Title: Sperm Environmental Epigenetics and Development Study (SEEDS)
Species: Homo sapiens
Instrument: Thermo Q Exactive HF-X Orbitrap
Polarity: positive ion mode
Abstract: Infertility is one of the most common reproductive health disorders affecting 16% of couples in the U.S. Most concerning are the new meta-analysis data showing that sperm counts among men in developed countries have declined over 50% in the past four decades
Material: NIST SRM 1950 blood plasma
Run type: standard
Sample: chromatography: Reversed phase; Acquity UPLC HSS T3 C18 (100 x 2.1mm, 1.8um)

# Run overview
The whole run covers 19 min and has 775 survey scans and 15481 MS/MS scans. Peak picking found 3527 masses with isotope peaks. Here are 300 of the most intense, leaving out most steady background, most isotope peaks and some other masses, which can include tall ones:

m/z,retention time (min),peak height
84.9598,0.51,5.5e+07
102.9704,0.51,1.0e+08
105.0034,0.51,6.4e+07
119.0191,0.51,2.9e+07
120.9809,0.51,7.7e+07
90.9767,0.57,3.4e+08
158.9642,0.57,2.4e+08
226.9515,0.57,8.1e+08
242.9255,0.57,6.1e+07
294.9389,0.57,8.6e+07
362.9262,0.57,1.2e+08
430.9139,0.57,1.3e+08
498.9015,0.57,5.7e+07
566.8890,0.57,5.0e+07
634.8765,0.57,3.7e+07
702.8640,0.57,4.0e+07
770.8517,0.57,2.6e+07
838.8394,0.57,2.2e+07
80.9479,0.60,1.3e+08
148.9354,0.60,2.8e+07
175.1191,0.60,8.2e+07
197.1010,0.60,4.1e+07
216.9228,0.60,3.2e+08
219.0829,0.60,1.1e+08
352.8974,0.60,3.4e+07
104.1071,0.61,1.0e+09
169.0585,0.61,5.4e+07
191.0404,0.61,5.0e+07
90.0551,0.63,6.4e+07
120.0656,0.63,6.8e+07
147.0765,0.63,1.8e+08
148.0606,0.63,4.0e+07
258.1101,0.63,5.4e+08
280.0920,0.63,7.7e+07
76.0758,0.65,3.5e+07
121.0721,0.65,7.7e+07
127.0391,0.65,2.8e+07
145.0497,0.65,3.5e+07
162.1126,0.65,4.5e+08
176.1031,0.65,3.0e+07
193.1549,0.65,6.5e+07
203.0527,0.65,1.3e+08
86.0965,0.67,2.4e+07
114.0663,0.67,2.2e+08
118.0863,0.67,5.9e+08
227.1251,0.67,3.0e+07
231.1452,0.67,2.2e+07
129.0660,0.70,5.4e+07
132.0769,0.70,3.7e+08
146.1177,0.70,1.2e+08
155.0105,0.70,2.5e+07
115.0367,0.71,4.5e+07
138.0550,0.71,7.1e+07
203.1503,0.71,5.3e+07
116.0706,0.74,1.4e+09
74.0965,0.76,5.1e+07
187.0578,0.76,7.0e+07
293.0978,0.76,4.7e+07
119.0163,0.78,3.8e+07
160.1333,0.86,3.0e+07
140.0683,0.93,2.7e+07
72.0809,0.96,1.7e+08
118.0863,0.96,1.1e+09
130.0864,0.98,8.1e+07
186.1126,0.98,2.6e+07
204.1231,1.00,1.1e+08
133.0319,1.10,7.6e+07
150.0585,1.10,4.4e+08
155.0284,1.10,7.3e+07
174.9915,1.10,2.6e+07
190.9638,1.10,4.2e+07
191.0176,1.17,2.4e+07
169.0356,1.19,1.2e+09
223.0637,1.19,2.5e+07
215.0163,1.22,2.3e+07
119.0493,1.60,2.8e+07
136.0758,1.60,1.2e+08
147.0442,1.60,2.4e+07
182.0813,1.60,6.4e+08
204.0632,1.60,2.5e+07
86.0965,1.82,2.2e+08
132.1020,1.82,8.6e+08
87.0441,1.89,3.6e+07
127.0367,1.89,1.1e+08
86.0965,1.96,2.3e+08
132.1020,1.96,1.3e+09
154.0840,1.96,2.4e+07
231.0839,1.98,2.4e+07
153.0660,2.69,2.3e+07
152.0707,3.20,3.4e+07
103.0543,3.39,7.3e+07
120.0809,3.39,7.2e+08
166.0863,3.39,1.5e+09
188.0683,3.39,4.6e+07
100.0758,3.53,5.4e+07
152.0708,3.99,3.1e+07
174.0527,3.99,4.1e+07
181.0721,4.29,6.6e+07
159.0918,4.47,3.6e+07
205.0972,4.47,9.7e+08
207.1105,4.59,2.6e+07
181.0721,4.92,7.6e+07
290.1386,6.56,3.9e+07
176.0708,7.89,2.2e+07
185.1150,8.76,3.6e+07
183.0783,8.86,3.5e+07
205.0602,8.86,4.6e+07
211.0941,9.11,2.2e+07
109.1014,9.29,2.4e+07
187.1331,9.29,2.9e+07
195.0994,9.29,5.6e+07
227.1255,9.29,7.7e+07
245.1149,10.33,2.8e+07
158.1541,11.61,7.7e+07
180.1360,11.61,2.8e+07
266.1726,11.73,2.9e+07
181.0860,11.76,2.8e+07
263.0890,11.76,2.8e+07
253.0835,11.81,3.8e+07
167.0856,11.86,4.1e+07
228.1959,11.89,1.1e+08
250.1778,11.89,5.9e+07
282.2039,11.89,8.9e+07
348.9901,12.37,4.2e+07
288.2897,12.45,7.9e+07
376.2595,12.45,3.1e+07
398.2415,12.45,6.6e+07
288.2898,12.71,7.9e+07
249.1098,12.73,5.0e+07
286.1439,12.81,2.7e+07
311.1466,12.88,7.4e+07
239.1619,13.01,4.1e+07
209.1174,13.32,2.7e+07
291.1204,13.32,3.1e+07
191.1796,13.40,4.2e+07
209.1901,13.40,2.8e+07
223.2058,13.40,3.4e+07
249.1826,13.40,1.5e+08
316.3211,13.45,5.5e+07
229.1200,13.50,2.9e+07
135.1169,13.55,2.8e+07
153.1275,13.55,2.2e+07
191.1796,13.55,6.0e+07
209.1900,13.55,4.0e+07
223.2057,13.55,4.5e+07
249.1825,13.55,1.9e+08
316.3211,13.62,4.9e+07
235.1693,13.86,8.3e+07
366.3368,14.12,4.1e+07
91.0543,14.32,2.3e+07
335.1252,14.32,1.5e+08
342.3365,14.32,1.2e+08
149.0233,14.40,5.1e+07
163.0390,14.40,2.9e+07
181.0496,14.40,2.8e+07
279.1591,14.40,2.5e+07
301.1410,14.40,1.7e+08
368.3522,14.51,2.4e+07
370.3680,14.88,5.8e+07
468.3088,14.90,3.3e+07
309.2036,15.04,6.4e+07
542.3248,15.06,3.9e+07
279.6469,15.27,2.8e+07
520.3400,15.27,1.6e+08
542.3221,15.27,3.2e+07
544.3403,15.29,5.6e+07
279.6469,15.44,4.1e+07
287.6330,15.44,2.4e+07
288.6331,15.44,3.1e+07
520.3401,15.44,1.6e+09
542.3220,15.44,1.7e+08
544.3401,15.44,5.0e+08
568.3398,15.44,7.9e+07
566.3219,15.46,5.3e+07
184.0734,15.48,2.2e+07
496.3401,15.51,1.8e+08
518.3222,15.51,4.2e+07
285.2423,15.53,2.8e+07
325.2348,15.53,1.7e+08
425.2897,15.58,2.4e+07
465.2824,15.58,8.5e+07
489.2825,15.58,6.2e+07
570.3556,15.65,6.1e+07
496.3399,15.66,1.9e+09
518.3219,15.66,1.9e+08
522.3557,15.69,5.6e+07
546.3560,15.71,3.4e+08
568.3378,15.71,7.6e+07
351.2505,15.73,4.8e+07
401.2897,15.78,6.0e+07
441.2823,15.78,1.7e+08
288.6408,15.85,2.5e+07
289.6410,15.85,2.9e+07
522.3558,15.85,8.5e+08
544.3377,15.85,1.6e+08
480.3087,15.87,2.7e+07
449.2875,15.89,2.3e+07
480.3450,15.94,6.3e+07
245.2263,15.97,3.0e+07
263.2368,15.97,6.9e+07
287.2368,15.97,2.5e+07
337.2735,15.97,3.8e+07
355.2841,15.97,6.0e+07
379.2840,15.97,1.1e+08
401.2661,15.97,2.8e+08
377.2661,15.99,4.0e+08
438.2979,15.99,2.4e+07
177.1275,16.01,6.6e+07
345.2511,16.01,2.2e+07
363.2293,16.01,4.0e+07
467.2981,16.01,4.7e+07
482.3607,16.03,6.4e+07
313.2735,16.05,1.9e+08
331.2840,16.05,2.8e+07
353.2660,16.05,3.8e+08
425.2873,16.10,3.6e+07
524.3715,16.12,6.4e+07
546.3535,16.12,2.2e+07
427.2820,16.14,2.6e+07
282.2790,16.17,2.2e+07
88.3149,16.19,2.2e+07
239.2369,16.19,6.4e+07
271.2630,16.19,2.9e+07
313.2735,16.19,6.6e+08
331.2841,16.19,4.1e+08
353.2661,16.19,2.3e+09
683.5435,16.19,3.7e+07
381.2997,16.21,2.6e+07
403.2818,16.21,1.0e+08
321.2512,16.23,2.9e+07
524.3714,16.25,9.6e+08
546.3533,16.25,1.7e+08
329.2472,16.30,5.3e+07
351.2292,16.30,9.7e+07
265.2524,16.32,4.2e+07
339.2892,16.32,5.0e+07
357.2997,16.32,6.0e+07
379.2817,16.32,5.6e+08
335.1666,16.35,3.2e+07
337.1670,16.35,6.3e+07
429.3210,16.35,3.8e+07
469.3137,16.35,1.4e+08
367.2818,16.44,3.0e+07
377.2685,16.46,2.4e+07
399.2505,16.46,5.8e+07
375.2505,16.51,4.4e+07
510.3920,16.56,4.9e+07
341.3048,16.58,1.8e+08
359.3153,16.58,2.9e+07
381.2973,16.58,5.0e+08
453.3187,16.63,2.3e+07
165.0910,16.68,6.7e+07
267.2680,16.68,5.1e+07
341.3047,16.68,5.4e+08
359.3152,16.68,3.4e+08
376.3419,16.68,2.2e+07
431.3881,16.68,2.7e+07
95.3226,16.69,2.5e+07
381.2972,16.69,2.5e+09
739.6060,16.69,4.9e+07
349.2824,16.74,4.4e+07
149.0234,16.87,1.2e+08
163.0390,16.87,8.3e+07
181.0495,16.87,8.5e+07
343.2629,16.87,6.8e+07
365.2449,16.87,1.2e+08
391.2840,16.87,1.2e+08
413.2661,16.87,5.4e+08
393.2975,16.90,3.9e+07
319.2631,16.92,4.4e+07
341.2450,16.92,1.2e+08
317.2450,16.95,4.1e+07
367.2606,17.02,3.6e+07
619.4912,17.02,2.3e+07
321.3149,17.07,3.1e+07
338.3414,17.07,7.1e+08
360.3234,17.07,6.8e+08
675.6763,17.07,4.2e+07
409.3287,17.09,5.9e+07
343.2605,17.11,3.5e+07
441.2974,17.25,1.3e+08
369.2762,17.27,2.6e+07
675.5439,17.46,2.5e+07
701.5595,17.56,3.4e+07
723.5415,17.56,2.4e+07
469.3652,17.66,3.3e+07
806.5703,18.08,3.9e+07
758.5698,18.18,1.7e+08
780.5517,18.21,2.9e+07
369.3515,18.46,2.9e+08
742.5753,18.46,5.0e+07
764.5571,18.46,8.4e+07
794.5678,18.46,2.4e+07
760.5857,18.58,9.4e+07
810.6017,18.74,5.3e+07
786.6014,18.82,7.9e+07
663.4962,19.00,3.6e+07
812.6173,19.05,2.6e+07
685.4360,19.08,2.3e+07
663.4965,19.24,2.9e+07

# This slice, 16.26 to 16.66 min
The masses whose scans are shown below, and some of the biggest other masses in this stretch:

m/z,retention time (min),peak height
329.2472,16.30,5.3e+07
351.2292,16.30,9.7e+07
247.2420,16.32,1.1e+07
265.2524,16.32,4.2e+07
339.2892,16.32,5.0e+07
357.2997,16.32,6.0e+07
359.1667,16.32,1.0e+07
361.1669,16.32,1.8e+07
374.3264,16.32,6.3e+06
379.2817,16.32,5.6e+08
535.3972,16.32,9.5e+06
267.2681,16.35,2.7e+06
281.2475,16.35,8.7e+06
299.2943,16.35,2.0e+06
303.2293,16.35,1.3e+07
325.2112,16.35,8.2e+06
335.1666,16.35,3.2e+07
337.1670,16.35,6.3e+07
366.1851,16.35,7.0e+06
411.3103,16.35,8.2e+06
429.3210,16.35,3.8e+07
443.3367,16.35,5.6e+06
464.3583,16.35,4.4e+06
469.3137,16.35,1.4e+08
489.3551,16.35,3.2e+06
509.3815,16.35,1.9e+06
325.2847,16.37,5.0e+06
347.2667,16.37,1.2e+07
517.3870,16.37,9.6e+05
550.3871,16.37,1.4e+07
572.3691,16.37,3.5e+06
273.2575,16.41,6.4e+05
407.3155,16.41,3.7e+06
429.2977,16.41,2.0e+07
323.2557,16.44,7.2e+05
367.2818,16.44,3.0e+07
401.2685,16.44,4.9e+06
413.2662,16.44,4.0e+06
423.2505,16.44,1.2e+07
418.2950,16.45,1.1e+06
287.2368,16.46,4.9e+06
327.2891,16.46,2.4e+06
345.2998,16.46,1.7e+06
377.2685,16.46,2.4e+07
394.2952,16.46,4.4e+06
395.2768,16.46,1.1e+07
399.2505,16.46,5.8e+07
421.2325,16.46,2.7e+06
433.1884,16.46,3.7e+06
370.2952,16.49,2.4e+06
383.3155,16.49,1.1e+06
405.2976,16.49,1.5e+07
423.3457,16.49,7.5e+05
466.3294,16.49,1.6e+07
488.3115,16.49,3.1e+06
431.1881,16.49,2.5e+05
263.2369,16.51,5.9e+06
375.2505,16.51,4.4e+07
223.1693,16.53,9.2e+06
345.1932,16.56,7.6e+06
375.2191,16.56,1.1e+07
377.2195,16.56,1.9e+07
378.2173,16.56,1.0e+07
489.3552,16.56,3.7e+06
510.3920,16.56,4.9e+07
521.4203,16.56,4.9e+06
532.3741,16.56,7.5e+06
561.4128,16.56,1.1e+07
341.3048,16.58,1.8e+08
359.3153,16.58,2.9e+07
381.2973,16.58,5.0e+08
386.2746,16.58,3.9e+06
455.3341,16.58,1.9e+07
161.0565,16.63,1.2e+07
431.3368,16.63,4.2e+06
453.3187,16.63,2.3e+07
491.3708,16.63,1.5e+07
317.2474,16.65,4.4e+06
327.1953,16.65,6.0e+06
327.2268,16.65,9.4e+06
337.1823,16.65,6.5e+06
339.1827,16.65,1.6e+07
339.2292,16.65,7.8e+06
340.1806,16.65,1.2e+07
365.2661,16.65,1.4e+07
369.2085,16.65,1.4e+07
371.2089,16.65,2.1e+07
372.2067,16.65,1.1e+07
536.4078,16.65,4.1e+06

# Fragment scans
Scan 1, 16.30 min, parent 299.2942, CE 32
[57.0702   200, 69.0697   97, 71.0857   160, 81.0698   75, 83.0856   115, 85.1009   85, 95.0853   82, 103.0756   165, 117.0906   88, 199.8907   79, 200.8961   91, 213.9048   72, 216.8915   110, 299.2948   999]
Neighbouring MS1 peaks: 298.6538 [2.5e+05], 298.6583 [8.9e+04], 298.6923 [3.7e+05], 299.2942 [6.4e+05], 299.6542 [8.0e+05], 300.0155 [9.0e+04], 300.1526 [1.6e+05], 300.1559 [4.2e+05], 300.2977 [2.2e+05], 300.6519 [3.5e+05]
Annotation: Low-mass fragments fit 103.0756 C5H11O2+, 95.0853 C7H11+, 85.1009 C6H13+, 83.0856 C6H11+, 81.0698 C6H9+, 71.0857 C5H11+, 69.0697 C5H9+, 57.0702 C4H9+. The spectrum may be mixed.

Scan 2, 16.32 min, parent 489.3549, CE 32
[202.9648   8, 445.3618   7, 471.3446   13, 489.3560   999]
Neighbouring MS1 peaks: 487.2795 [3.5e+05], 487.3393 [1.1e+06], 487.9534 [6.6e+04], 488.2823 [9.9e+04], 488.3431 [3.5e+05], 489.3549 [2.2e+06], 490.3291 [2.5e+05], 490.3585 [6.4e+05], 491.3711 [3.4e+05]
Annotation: Best ion formula, uncertain: C28H50NaO5+. This scan alone may not settle the call.

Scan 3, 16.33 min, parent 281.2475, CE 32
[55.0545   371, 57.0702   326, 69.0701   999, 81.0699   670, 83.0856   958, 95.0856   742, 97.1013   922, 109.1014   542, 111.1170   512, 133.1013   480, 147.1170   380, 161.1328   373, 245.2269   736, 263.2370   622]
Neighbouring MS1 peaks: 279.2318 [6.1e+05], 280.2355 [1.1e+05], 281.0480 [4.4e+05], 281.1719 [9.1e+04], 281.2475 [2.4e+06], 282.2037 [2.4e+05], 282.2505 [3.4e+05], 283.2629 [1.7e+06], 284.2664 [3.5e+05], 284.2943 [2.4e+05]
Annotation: Ion formula C18H33O2+; adduct and structure open. Class: Fatty Acyls.
Annotated peaks: 263.2370 C18H31O+ loss of H2O; 245.2269 C18H29+ loss of 2 H2O; 147.1170 C11H15+; 133.1013 C10H13+; 111.1170 C8H15+; 109.1014 C8H13+; 97.1013 C7H13+; 95.0856 C7H11+; 83.0856 C6H11+; 81.0699 C6H9+; 69.0701 C5H9+; 57.0702 C4H9+; 55.0545 C4H7+

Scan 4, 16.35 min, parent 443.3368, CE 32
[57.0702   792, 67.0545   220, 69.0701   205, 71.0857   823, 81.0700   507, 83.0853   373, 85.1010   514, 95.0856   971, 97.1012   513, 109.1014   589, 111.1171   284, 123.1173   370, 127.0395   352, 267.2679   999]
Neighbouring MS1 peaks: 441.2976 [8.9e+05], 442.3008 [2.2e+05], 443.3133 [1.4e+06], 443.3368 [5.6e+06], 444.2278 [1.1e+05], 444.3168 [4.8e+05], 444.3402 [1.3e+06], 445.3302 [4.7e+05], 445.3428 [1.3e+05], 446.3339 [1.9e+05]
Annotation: Best ion formula, uncertain: C25H47O6+.
Annotated peaks: 267.2679 C18H35O+; 127.0395 C6H7O3+; 123.1173 C9H15+; 111.1171 C8H15+; 109.1014 C8H13+; 97.1012 C7H13+; 95.0856 C7H11+; 85.1010 C6H13+; 83.0853 C6H11+; 81.0700 C6H9+; 71.0857 C5H11+; 69.0701 C5H9+; 67.0545 C5H7+; 57.0702 C4H9+

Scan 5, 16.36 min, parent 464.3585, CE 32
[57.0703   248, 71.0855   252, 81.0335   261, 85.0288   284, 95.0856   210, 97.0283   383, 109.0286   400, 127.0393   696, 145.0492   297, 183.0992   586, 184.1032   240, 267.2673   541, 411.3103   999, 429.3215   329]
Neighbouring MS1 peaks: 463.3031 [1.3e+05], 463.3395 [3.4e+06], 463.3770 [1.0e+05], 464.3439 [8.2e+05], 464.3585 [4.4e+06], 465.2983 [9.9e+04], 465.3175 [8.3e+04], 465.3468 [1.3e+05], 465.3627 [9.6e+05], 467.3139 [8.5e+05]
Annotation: Likely formula C24H46O7 ([M+NH4]+, ion C24H50NO7+).
Annotated peaks: 429.3215 C24H45O6+ loss of H2O + NH3; 411.3103 C24H43O5+ loss of 2 H2O + NH3; 145.0492 C6H9O4+; 127.0393 C6H7O3+; 109.0286 C6H5O2+; 97.0283 C5H5O2+; 95.0856 C7H11+; 85.0288 C4H5O2+; 81.0335 C5H5O+; 71.0855 C5H11+; 57.0703 C4H9+

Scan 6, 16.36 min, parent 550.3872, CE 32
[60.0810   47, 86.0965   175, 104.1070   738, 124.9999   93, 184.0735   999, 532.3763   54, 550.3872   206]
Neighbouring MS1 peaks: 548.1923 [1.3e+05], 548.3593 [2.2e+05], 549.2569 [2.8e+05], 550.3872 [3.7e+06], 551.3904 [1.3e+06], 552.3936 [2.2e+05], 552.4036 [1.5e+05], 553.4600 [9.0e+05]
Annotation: Level 3: LPC 20:1 | C28H56NO7P | [M+H]+.
Annotated peaks: 550.3872 precursor; 532.3763 C28H55NO6P+ loss of H2O; 184.0735 C5H15NO4P+; 124.9999 C2H6O4P+; 104.1070 C5H14NO+; 86.0965 C5H12N+; 60.0810 C3H10N+

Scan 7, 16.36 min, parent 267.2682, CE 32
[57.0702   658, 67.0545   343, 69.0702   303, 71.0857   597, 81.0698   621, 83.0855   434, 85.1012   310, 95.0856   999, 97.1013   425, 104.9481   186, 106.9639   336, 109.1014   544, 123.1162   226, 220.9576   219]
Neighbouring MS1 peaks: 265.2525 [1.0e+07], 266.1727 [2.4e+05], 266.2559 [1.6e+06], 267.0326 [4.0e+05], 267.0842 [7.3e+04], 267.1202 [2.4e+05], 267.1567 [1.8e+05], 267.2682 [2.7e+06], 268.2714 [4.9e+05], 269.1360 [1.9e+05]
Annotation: Elutes with scan 4, whose fragments include this mass, so it may be a piece formed before the scan. Without that clue: Ion formula C18H35O+; adduct and structure open.
Annotated peaks: 123.1162 C9H15+; 109.1014 C8H13+; 97.1013 C7H13+; 95.0856 C7H11+; 85.1012 C6H13+; 83.0855 C6H11+; 81.0698 C6H9+; 71.0857 C5H11+; 69.0702 C5H9+; 67.0545 C5H7+; 57.0702 C4H9+

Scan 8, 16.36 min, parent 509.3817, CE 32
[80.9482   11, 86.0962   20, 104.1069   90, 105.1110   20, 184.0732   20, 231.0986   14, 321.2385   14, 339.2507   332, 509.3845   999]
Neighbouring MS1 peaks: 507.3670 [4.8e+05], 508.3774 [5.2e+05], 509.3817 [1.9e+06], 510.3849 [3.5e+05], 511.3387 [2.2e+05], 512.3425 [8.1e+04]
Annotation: Low-mass fragments fit 104.1069 C5H14NO+, 86.0962 C5H12N+. Possible markers: 104.1069 (choline).

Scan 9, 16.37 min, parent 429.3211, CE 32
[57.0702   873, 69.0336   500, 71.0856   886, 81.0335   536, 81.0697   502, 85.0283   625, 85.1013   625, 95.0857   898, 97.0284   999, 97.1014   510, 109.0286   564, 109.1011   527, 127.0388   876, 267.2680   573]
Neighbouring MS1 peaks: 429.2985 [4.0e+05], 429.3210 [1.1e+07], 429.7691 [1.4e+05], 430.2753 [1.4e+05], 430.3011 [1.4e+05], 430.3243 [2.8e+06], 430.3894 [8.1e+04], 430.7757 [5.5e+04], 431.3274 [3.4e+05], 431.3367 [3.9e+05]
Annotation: Elutes with scan 5, and together they fit one molecule, C24H46O7, as [M+NH4]+ there and [M+H-H2O]+ here. The ion is then C24H45O6+.
Annotated peaks: 267.2680 C18H35O+; 127.0388 C6H7O3+; 109.1011 C8H13+; 109.0286 C6H5O2+; 97.1014 C7H13+; 97.0284 C5H5O2+; 95.0857 C7H11+; 85.1013 C6H13+; 85.0283 C4H5O2+; 81.0697 C6H9+; 81.0335 C5H5O+; 71.0856 C5H11+; 69.0336 C4H5O+; 57.0702 C4H9+

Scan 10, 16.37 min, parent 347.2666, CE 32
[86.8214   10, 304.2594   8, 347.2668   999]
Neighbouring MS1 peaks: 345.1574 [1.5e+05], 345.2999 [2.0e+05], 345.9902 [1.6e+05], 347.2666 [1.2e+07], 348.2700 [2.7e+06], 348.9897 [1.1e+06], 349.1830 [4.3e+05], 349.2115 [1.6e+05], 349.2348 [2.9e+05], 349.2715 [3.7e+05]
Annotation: Ion formula C19H36N2NaO2+; adduct and structure open. This ion alone may not settle the call.

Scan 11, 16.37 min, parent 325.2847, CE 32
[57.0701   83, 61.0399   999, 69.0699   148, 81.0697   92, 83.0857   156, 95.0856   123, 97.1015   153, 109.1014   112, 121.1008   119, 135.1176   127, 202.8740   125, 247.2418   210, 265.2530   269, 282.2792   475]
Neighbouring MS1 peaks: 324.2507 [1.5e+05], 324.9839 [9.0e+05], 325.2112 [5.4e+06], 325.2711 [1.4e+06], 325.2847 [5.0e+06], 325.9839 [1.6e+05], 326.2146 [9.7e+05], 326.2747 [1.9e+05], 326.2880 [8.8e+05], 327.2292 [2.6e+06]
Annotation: Tentatively N-carbamoyloctadec-9-enamide, CCCCCCCCC=CCCCCCCCC(=O)NC(N)=O or a related isomer (C19H36N2O2, [M+H]+). The spectrum may be mixed.
Annotated peaks: 282.2792 C18H36NO+ loss of HNCO; 265.2530 C18H33O+ loss of CH4N2O; 247.2418 C18H31+ loss of CH6N2O2; 135.1176 C10H15+; 121.1008 C9H13+; 109.1014 C8H13+; 97.1015 C7H13+; 95.0856 C7H11+; 83.0857 C6H11+; 81.0697 C6H9+; 69.0699 C5H9+; 57.0701 C4H9+

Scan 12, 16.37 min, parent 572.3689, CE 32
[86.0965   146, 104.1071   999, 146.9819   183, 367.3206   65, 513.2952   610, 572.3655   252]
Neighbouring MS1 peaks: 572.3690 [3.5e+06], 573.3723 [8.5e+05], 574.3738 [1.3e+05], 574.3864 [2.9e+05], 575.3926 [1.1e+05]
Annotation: Elutes with scan 6, and together they fit one molecule, C28H56NO7P, as [M+H]+ there and [M+Na]+ here. That would make the ion C28H56NNaO7P+.
Annotated peaks: 572.3655 precursor; 513.2952 C25H47NaO7P+ loss of C3H9N; 367.3206 C23H43O3+; 146.9819 C2H5NaO4P+; 104.1071 C5H14NO+; 86.0965 C5H12N+

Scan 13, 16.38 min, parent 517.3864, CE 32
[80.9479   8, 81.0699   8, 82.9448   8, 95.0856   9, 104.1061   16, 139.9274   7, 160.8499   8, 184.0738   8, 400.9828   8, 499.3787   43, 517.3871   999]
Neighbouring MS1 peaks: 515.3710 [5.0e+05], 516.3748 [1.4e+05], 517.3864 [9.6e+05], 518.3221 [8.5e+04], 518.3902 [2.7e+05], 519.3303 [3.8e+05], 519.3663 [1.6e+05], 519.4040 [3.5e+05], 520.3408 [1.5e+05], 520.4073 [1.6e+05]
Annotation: Best ion formula, uncertain: C30H54NaO5+.

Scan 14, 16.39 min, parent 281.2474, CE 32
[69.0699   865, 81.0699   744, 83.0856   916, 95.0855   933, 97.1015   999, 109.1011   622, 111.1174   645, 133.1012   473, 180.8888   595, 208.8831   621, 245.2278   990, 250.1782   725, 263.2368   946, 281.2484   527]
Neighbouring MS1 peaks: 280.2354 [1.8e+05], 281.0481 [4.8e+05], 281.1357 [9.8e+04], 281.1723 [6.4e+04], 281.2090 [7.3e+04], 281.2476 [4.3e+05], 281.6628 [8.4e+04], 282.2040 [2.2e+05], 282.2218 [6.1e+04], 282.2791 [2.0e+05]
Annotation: Ion formula C18H33O2+; adduct and structure open.
Annotated peaks: 281.2484 precursor; 263.2368 C18H31O+ loss of H2O; 133.1012 C10H13+; 111.1174 C8H15+; 109.1011 C8H13+; 97.1015 C7H13+; 95.0855 C7H11+; 83.0856 C6H11+; 81.0699 C6H9+; 69.0699 C5H9+

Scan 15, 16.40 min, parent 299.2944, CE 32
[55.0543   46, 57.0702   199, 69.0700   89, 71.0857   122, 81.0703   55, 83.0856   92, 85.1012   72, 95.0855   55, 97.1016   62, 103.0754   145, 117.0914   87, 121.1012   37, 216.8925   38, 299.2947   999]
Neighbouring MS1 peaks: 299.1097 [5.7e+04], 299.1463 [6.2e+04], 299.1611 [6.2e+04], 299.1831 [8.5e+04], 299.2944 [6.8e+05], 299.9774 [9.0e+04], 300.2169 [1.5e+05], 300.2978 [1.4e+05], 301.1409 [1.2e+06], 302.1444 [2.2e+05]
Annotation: Likely formula C19H38O2 ([M+H]+, ion C19H39O2+).
Annotated peaks: 299.2947 precursor; 121.1012 C9H13+; 117.0914 C6H13O2+; 103.0754 C5H11O2+; 97.1016 C7H13+; 95.0855 C7H11+; 85.1012 C6H13+; 83.0856 C6H11+; 81.0703 C6H9+; 71.0857 C5H11+; 69.0700 C5H9+; 57.0702 C4H9+; 55.0543 C4H7+

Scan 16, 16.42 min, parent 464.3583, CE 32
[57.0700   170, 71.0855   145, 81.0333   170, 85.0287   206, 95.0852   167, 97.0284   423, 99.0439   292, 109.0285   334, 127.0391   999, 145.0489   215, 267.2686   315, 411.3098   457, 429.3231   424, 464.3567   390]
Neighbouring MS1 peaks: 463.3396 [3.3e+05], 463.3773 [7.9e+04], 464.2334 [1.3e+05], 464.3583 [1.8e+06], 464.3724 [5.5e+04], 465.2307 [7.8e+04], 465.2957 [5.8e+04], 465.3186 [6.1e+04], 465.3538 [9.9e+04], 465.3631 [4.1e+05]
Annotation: Likely formula C24H46O7 ([M+NH4]+, ion C24H50NO7+).
Annotated peaks: 464.3567 precursor; 411.3098 C24H43O5+ loss of 2 H2O + NH3; 267.2686 C18H35O+; 145.0489 C6H9O4+; 127.0391 C6H7O3+; 109.0285 C6H5O2+; 99.0439 C5H7O2+; 97.0284 C5H5O2+; 95.0852 C7H11+; 85.0287 C4H5O2+; 81.0333 C5H5O+; 71.0855 C5H11+; 57.0700 C4H9+
Ranked candidates for C24H46O7 [M+NH4]+: CCCCCCCCCCCCCCCCCC(=O)OCC1OC(O)C(O)C(O)C1O 0.19; CCCCCCCCCCCCCCCCCC(=O)OC1C(O)C(O)C(O)C(O)C1O 0.06; CCCCCCCCCCCCCCCC(=O)OCC1OC(OCC)C(O)C(O)C1O 0.05; other 0.70

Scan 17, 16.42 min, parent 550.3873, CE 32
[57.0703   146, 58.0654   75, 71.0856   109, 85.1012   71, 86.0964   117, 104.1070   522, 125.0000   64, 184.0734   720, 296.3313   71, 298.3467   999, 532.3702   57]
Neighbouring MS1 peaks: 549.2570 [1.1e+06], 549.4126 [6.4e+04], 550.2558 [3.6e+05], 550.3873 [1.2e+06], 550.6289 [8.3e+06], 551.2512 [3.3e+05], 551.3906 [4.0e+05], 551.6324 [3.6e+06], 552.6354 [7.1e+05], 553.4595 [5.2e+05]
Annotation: Best ion formula, uncertain: C28H57NO7P+. The spectrum may be mixed.
Annotated peaks: 298.3467 C20H44N+; 296.3313 C20H42N+; 184.0734 C5H15NO4P+; 125.0000 C2H6O4P+; 104.1070 C5H14NO+; 86.0964 C5H12N+; 85.1012 C6H13+; 71.0856 C5H11+; 58.0654 C3H8N+; 57.0703 C4H9+

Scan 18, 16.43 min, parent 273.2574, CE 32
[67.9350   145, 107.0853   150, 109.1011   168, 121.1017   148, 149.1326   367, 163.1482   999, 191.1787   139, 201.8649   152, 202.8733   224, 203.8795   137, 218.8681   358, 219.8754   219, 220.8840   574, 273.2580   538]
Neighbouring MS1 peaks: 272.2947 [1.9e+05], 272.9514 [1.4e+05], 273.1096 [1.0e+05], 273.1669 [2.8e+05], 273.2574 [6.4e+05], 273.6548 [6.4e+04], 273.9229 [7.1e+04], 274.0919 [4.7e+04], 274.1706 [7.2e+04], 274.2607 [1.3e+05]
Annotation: Ion formula C20H33+; adduct and structure open.
Annotated peaks: 273.2580 precursor; 191.1787 C14H23+ loss of C6H10; 163.1482 C12H19+; 149.1326 C11H17+; 121.1017 C9H13+; 109.1011 C8H13+; 107.0853 C8H11+
Ranked candidates: Sclareol, C=CC(C)(O)CCC1C(C)(O)CCC2C(C)(C)CCCC21C as [M+H-2H2O]+ 0.26; Sandaracopimaradiene, C=CC1(C)C=C2CCC3C(C)(C)CCCC3(C)C2CC1 as [M+H]+ 0.03; other 0.71

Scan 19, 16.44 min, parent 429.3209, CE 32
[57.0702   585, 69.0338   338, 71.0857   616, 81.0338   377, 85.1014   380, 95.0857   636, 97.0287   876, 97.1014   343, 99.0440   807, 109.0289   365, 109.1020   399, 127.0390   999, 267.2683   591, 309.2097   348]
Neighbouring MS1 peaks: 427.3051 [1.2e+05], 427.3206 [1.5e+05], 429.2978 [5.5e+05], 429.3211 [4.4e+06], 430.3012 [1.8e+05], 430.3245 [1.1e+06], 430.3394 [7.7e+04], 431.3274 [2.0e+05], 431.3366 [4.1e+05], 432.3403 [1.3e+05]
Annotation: Appears at about the same time as scan 5, and the two masses fit one molecule, C24H46O7, as [M+NH4]+ there and [M+H-H2O]+ here. So this ion is probably C24H45O6+.
Annotated peaks: 267.2683 C18H35O+; 127.0390 C6H7O3+; 109.1020 C8H13+; 109.0289 C6H5O2+; 99.0440 C5H7O2+; 97.1014 C7H13+; 97.0287 C5H5O2+; 95.0857 C7H11+; 85.1014 C6H13+; 81.0338 C5H5O+; 71.0857 C5H11+; 69.0338 C4H5O+; 57.0702 C4H9+

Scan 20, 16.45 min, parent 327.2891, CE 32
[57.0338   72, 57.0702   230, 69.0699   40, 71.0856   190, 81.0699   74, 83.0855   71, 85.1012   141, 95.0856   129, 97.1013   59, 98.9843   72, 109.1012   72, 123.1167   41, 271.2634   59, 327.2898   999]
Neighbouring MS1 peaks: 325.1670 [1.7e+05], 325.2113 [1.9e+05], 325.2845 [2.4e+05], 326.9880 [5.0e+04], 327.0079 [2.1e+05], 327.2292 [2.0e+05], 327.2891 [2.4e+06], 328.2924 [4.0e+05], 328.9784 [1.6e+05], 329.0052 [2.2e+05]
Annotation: Ion formula C20H39O3+; adduct and structure open.
Annotated peaks: 327.2898 precursor; 271.2634 C17H35O2+ loss of C3H4O; 123.1167 C9H15+; 109.1012 C8H13+; 97.1013 C7H13+; 95.0856 C7H11+; 85.1012 C6H13+; 83.0855 C6H11+; 81.0699 C6H9+; 71.0856 C5H11+; 69.0699 C5H9+; 57.0702 C4H9+; 57.0338 C3H5O+

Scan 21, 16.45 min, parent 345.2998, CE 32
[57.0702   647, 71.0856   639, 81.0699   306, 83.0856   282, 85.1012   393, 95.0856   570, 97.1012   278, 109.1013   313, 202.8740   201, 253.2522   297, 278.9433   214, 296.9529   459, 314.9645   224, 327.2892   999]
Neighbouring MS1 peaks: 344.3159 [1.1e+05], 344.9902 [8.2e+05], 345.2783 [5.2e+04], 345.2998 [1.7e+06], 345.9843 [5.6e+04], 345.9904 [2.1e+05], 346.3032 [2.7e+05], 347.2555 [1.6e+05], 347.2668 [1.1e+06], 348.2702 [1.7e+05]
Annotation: Likely the lipid MG 17:0 (C20H40O4, [M+H]+).
Annotated peaks: 327.2892 C20H39O3+ loss of H2O; 253.2522 C17H33O+ loss of C3H8O3; 109.1013 C8H13+; 97.1012 C7H13+; 95.0856 C7H11+; 85.1012 C6H13+; 83.0856 C6H11+; 81.0699 C6H9+; 71.0856 C5H11+; 57.0702 C4H9+

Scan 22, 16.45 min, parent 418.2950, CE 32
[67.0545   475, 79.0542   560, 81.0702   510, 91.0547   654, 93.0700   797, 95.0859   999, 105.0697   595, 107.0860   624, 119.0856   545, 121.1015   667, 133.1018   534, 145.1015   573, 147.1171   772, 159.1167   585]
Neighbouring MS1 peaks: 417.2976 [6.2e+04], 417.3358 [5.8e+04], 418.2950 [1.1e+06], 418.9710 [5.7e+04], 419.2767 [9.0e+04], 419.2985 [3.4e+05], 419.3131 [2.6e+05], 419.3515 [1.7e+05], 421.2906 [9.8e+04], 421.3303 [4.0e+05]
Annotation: Ion formula C25H40NO4+; adduct and structure open.
Annotated peaks: 159.1167 C12H15+; 147.1171 C11H15+; 145.1015 C11H13+; 133.1018 C10H13+; 121.1015 C9H13+; 119.0856 C9H11+; 107.0860 C8H11+; 105.0697 C8H9+; 95.0859 C7H11+; 93.0700 C7H9+; 91.0547 C7H7+; 81.0702 C6H9+; 79.0542 C6H7+; 67.0545 C5H7+

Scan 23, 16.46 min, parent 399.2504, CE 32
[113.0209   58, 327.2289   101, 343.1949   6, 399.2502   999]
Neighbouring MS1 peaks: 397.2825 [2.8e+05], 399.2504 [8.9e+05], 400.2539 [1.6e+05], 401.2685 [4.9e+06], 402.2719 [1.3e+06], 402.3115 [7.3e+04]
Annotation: Tentatively the lipid FA 20:4 ester of lactic acid (C23H36O4, [M+Na]+). This ion alone may not settle the call.
Annotated peaks: 399.2502 precursor; 327.2289 C20H32NaO2+ loss of C3H4O2; 113.0209 C3H6NaO3+

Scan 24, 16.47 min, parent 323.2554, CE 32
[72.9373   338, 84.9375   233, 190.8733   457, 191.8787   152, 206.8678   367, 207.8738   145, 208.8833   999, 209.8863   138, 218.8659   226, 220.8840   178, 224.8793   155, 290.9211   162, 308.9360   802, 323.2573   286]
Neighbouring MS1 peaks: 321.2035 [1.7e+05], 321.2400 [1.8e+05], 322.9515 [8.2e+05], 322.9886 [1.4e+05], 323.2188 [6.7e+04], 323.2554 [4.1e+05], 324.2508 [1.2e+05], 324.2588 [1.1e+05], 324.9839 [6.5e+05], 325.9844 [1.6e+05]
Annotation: No annotation. The spectrum may be mixed.

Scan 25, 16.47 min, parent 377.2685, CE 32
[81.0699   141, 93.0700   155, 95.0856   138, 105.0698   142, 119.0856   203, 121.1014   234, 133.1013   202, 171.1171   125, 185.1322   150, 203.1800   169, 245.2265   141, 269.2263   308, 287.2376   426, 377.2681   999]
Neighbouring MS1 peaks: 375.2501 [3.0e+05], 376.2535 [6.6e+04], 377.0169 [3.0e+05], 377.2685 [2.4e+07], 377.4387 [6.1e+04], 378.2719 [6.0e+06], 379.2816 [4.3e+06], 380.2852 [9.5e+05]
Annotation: Elutes with scan 23, and together they fit one molecule, C23H36O4, as [M+Na]+ there and [M+H]+ here. So this ion is probably C23H37O4+.
Annotated peaks: 377.2681 precursor; 287.2376 C20H31O+ loss of C3H6O3; 269.2263 C20H29+; 245.2265 C18H29+; 203.1800 C15H23+; 185.1322 C14H17+; 171.1171 C13H15+; 133.1013 C10H13+; 121.1014 C9H13+; 119.0856 C9H11+; 105.0698 C8H9+; 95.0856 C7H11+; 93.0700 C7H9+; 81.0699 C6H9+

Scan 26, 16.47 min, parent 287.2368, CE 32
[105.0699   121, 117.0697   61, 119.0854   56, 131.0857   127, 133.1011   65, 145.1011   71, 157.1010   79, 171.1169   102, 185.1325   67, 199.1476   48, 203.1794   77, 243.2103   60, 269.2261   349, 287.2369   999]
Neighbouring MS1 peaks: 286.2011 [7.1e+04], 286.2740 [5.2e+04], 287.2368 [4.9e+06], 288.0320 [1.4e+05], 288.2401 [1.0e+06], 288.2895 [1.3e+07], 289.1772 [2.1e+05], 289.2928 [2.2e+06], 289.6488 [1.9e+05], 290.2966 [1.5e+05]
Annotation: Ion formula C20H31O+; adduct and structure open.
Annotated peaks: 287.2369 precursor; 269.2261 C20H29+ loss of H2O; 243.2103 C18H27+ loss of C2H4O; 203.1794 C15H23+ loss of C5H8O; 199.1476 C15H19+ loss of C5H12O; 185.1325 C14H17+; 171.1169 C13H15+; 157.1010 C12H13+; 145.1011 C11H13+; 133.1011 C10H13+; 131.0857 C10H11+; 119.0854 C9H11+; 117.0697 C9H9+; 105.0699 C8H9+

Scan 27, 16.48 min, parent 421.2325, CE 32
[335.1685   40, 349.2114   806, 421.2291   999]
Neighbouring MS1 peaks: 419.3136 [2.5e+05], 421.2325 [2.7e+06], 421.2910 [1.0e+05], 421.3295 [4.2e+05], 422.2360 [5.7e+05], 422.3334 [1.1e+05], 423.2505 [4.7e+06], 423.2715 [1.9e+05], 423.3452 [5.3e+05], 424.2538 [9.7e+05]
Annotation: Elutes with scan 23, and together they fit one molecule, C23H36O4, as [M+Na]+ there and [M+2Na-H]+ here. Going by this scan only: Tentative formulas, best first: C18H39NaO7P+ 0.70. Top candidate: [M+Na]+ of C18H39O7P.

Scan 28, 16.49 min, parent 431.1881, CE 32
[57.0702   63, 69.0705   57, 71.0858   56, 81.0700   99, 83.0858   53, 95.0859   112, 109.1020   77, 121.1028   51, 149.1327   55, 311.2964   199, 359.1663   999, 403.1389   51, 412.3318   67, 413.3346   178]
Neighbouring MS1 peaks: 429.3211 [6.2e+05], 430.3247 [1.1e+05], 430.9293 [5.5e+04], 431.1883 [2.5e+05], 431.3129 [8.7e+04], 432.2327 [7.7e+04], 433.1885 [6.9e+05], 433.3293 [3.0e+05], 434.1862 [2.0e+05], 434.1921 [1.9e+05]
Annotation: Low-mass fragments fit 149.1327 C11H17+, 95.0859 C7H11+, 83.0858 C6H11+, 81.0700 C6H9+, 71.0858 C5H11+, 57.0702 C4H9+.

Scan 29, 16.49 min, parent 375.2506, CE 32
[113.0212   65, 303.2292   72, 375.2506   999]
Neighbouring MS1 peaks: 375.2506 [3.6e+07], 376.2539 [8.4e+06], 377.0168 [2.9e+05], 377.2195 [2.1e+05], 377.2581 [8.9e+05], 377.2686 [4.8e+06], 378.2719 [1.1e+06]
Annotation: Tentatively the lipid FA 18:2 ester of lactic acid (C21H36O4, [M+Na]+).
Annotated peaks: 375.2506 precursor; 303.2292 C18H32NaO2+ loss of C3H4O2; 113.0212 C3H6NaO3+

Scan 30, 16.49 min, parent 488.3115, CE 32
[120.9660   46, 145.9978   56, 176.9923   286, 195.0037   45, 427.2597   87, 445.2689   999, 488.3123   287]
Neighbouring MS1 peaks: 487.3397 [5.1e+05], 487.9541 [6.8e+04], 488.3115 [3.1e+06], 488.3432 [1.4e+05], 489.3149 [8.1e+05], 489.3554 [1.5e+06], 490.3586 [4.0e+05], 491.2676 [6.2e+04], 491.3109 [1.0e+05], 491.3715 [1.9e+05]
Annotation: Likely the lipid LPE O-18:1 (C23H48NO6P, [M+Na]+).
Annotated peaks: 488.3123 precursor; 445.2689 C21H43NaO6P+ loss of C2H5N; 427.2597 C21H41NaO5P+ loss of C2H7NO; 195.0037 C3H9NaO6P+; 176.9923 C3H7NaO5P+; 145.9978 C2H6NNaO3P+

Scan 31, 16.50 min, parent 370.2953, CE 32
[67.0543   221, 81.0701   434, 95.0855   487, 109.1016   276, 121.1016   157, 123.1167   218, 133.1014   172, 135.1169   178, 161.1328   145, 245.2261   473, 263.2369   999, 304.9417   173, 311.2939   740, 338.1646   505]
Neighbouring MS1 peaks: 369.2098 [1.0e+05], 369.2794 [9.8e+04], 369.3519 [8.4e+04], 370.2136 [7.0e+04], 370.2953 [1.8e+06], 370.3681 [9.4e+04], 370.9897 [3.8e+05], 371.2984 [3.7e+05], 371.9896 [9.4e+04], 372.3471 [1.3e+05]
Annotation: Elutes with scan 29, and the two masses fit one molecule, C21H36O4, as [M+Na]+ there and [M+NH4]+ here. The ion is then C21H40NO4+.
Annotated peaks: 311.2939 C20H39O2+ loss of CHNO2; 263.2369 C18H31O+; 245.2261 C18H29+; 161.1328 C12H17+; 135.1169 C10H15+; 133.1014 C10H13+; 123.1167 C9H15+; 121.1016 C9H13+; 109.1016 C8H13+; 95.0855 C7H11+; 81.0701 C6H9+; 67.0543 C5H7+

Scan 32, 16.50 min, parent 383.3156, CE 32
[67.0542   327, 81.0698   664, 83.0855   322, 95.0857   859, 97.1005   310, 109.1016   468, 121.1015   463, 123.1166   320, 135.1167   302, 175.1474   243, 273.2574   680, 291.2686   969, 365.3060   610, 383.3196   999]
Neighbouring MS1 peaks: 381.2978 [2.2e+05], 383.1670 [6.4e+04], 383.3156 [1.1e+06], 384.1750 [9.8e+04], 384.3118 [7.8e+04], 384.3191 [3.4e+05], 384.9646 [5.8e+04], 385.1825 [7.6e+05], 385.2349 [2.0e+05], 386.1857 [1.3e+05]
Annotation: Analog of MG 18:2; mass difference +28.0313, +C2H4. That gives C23H42O4 ([M+H]+). Likely change: C2H4 more (chain two carbons longer, or two methyls). Treat the relationship as a lead only.
Annotated peaks: 383.3196 precursor; 365.3060 C23H41O3+ loss of H2O; 291.2686 C20H35O+ loss of C3H8O3; 273.2574 C20H33+; 175.1474 C13H19+; 135.1167 C10H15+; 123.1166 C9H15+; 121.1015 C9H13+; 109.1016 C8H13+; 97.1005 C7H13+; 95.0857 C7H11+; 83.0855 C6H11+; 81.0698 C6H9+

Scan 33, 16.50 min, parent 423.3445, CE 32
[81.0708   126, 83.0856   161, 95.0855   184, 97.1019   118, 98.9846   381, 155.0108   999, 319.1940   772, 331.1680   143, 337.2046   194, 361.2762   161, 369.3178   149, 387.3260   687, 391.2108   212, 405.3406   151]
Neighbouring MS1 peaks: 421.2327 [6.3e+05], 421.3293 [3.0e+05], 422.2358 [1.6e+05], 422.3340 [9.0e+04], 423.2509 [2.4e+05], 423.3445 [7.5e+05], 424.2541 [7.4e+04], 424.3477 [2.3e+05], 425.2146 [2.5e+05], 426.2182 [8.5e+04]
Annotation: Low-mass fragments fit 95.0855 C7H11+, 83.0856 C6H11+.

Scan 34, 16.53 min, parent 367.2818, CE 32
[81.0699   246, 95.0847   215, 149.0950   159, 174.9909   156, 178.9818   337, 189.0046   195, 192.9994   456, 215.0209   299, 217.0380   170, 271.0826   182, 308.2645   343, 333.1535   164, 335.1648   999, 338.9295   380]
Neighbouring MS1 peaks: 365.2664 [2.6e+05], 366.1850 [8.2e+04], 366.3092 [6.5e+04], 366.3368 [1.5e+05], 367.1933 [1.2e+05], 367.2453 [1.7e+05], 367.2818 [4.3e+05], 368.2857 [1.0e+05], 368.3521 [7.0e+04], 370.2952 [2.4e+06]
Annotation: Elutes with scan 21, and together they fit one molecule, C20H40O4, as [M+H]+ there and [M+Na]+ here. That would make the ion C20H40NaO4+.

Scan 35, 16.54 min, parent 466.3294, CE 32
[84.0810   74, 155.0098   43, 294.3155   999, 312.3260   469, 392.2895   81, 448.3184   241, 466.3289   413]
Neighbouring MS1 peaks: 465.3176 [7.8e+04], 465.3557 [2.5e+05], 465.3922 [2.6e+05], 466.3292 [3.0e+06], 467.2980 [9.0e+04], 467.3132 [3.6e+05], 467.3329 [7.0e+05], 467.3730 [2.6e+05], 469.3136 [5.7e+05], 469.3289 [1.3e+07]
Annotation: Elutes with scan 30, and together they fit one molecule, C23H48NO6P, as [M+Na]+ there and [M+H]+ here. So this ion is probably C23H49NO6P+.
Annotated peaks: 466.3289 precursor; 448.3184 C23H47NO5P+ loss of H2O; 312.3260 C20H42NO+; 294.3155 C20H40N+; 155.0098 C3H8O5P+; 84.0810 C5H10N+

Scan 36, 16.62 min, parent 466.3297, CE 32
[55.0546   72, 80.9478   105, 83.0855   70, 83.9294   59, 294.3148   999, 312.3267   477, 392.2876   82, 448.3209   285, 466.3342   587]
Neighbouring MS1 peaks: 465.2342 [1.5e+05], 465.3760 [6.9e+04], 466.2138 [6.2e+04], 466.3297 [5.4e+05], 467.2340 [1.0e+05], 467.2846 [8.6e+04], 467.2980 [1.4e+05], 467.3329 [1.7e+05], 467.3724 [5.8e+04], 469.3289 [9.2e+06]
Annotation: Comes out with scan 30, and together they fit one molecule, C23H48NO6P, as [M+Na]+ there and [M+H]+ here. Going by this scan only: Low-mass fragments fit 83.0855 C6H11+, 55.0546 C4H7+.

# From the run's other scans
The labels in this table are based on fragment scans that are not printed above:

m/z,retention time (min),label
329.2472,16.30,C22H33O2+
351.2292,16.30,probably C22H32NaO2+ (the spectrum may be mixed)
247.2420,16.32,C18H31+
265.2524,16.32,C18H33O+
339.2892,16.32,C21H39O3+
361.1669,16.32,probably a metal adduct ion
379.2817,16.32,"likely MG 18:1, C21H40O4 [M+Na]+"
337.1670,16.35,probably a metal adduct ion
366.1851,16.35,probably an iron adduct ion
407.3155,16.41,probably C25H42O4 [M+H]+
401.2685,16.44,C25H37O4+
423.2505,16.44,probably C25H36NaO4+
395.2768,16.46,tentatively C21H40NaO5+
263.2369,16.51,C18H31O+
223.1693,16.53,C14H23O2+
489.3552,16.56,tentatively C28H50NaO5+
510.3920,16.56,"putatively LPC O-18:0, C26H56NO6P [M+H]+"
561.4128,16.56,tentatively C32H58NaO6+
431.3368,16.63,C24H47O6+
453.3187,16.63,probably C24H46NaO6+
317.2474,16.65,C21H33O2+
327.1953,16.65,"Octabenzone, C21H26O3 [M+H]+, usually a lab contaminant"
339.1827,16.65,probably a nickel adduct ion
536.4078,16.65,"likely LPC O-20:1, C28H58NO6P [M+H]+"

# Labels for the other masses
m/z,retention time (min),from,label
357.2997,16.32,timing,probably [M+H]+ of the molecule that gives 379.2817 (likely MG 18:1)
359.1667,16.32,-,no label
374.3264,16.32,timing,probably [M+NH4]+ of the molecule that gives 379.2817 (likely MG 18:1)
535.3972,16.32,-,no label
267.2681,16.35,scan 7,C18H35O+
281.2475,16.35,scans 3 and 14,"C18H33O2+, which with 303.2293 and 325.2112 fits [M+H]+ of C18H32O2"
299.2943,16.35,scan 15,probably C19H38O2 [M+H]+
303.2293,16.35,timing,probably [M+Na]+ of the molecule that gives 281.2475 (C18H32O2)
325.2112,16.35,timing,probably [M+2Na-H]+ of the molecule that gives 281.2475 (C18H32O2)
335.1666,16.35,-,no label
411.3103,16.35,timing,probably [M+H-2H2O]+ of the molecule that gives 464.3583 (C24H46O7)
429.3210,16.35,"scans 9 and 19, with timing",probably [M+H-H2O]+ of the molecule that gives 464.3583 (C24H46O7)
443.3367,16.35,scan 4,tentatively C25H47O6+
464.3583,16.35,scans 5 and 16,probably C24H46O7 [M+NH4]+
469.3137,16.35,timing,probably [M+Na]+ of the molecule that gives 464.3583 (C24H46O7)
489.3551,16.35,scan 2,tentatively C28H50NaO5+
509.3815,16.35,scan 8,no label
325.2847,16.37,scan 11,"tentatively N-carbamoyloctadec-9-enamide or an isomer, C19H36N2O2 [M+H]+ (the spectrum may be mixed)"
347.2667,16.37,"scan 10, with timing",probably [M+Na]+ of the molecule that gives 325.2847 (tentatively N-carbamoyloctadec-9-enamide or an isomer)
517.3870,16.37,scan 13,tentatively C30H54NaO5+
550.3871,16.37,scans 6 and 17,"LPC 20:1, C28H56NO7P [M+H]+"
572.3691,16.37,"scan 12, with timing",probably [M+Na]+ of the molecule that gives 550.3871 (LPC 20:1)
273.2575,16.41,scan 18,C20H33+
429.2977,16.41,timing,probably [M+Na]+ of the molecule that gives 407.3155 (C25H42O4)
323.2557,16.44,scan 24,no label
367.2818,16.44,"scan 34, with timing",probably [M+Na]+ of the molecule that gives 345.2998 (likely MG 17:0)
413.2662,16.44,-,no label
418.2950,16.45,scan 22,C25H40NO4+
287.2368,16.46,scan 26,C20H31O+
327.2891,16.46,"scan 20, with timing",probably [M+H-H2O]+ of the molecule that gives 345.2998 (likely MG 17:0)
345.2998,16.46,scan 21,"likely MG 17:0, C20H40O4 [M+H]+"
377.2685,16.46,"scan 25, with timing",probably [M+H]+ of the molecule that gives 399.2505 (tentatively FA 20:4 ester of lactic acid)
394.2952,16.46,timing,probably [M+NH4]+ of the molecule that gives 399.2505 (tentatively FA 20:4 ester of lactic acid)
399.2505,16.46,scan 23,"tentatively FA 20:4 ester of lactic acid, C23H36O4 [M+Na]+"
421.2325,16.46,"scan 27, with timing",probably [M+2Na-H]+ of the molecule that gives 399.2505 (tentatively FA 20:4 ester of lactic acid)
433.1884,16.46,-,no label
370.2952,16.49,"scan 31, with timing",probably [M+NH4]+ of the molecule that gives 375.2505 (tentatively FA 18:2 ester of lactic acid)
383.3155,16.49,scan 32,probably C23H42O4 [M+H]+
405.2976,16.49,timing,probably [M+Na]+ of the molecule that gives 383.3155 (C23H42O4)
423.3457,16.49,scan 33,no label
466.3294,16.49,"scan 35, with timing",probably [M+H]+ of the molecule that gives 488.3115 (likely LPE O-18:1)
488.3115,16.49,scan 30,"likely LPE O-18:1, C23H48NO6P [M+Na]+"
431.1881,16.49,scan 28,no label
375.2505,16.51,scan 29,"tentatively FA 18:2 ester of lactic acid, C21H36O4 [M+Na]+"
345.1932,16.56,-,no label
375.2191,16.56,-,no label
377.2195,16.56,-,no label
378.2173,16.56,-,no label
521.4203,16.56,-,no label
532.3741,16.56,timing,probably [M+Na]+ of the molecule that gives 510.3920 (putatively LPC O-18:0)
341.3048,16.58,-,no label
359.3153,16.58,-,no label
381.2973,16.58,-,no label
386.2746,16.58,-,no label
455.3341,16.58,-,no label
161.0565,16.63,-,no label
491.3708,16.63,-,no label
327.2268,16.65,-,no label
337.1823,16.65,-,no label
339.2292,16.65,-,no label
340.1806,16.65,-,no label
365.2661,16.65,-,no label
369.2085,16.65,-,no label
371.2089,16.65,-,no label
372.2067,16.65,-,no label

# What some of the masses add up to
- At 16.32 min, 3 masses probably come from one molecule, likely MG 18:1 (C21H40O4): 379.2817 [M+Na]+, 357.2997 [M+H]+ and 374.3264 [M+NH4]+.
- At 16.35 min, 4 masses probably come from one molecule, C24H46O7: 464.3583 [M+NH4]+, 469.3137 [M+Na]+, 429.3210 [M+H-H2O]+ and 411.3103 [M+H-2H2O]+.
- At 16.35 min, 3 masses probably come from one molecule, C18H32O2: 281.2475 [M+H]+, 303.2293 [M+Na]+ and 325.2112 [M+2Na-H]+.
- At 16.37 min, 2 masses probably come from one molecule, LPC 20:1 (C28H56NO7P): 550.3871 [M+H]+ and 572.3691 [M+Na]+.
- At 16.37 min, 2 masses probably come from one molecule, tentatively N-carbamoyloctadec-9-enamide or an isomer (C19H36N2O2): 325.2847 [M+H]+ and 347.2667 [M+Na]+.
- At 16.41 min, 2 masses probably come from one molecule, C25H42O4: 407.3155 [M+H]+ and 429.2977 [M+Na]+.
- At 16.46 min, 3 masses probably come from one molecule, likely MG 17:0 (C20H40O4): 345.2998 [M+H]+, 367.2818 [M+Na]+ and 327.2891 [M+H-H2O]+.
- At 16.46 min, 4 masses probably come from one molecule, tentatively FA 20:4 ester of lactic acid (C23H36O4): 399.2505 [M+Na]+, 377.2685 [M+H]+, 394.2952 [M+NH4]+ and 421.2325 [M+2Na-H]+.
- At 16.49 min, 2 masses probably come from one molecule, likely LPE O-18:1 (C23H48NO6P): 488.3115 [M+Na]+ and 466.3294 [M+H]+.
- At 16.49 min, 2 masses probably come from one molecule, C23H42O4: 383.3155 [M+H]+ and 405.2976 [M+Na]+.
- At 16.51 min, 2 masses probably come from one molecule, tentatively FA 18:2 ester of lactic acid (C21H36O4): 375.2505 [M+Na]+ and 370.2952 [M+NH4]+.
- At 16.56 min, 2 masses probably come from one molecule, putatively LPC O-18:0 (C26H56NO6P): 510.3920 [M+H]+ and 532.3741 [M+Na]+.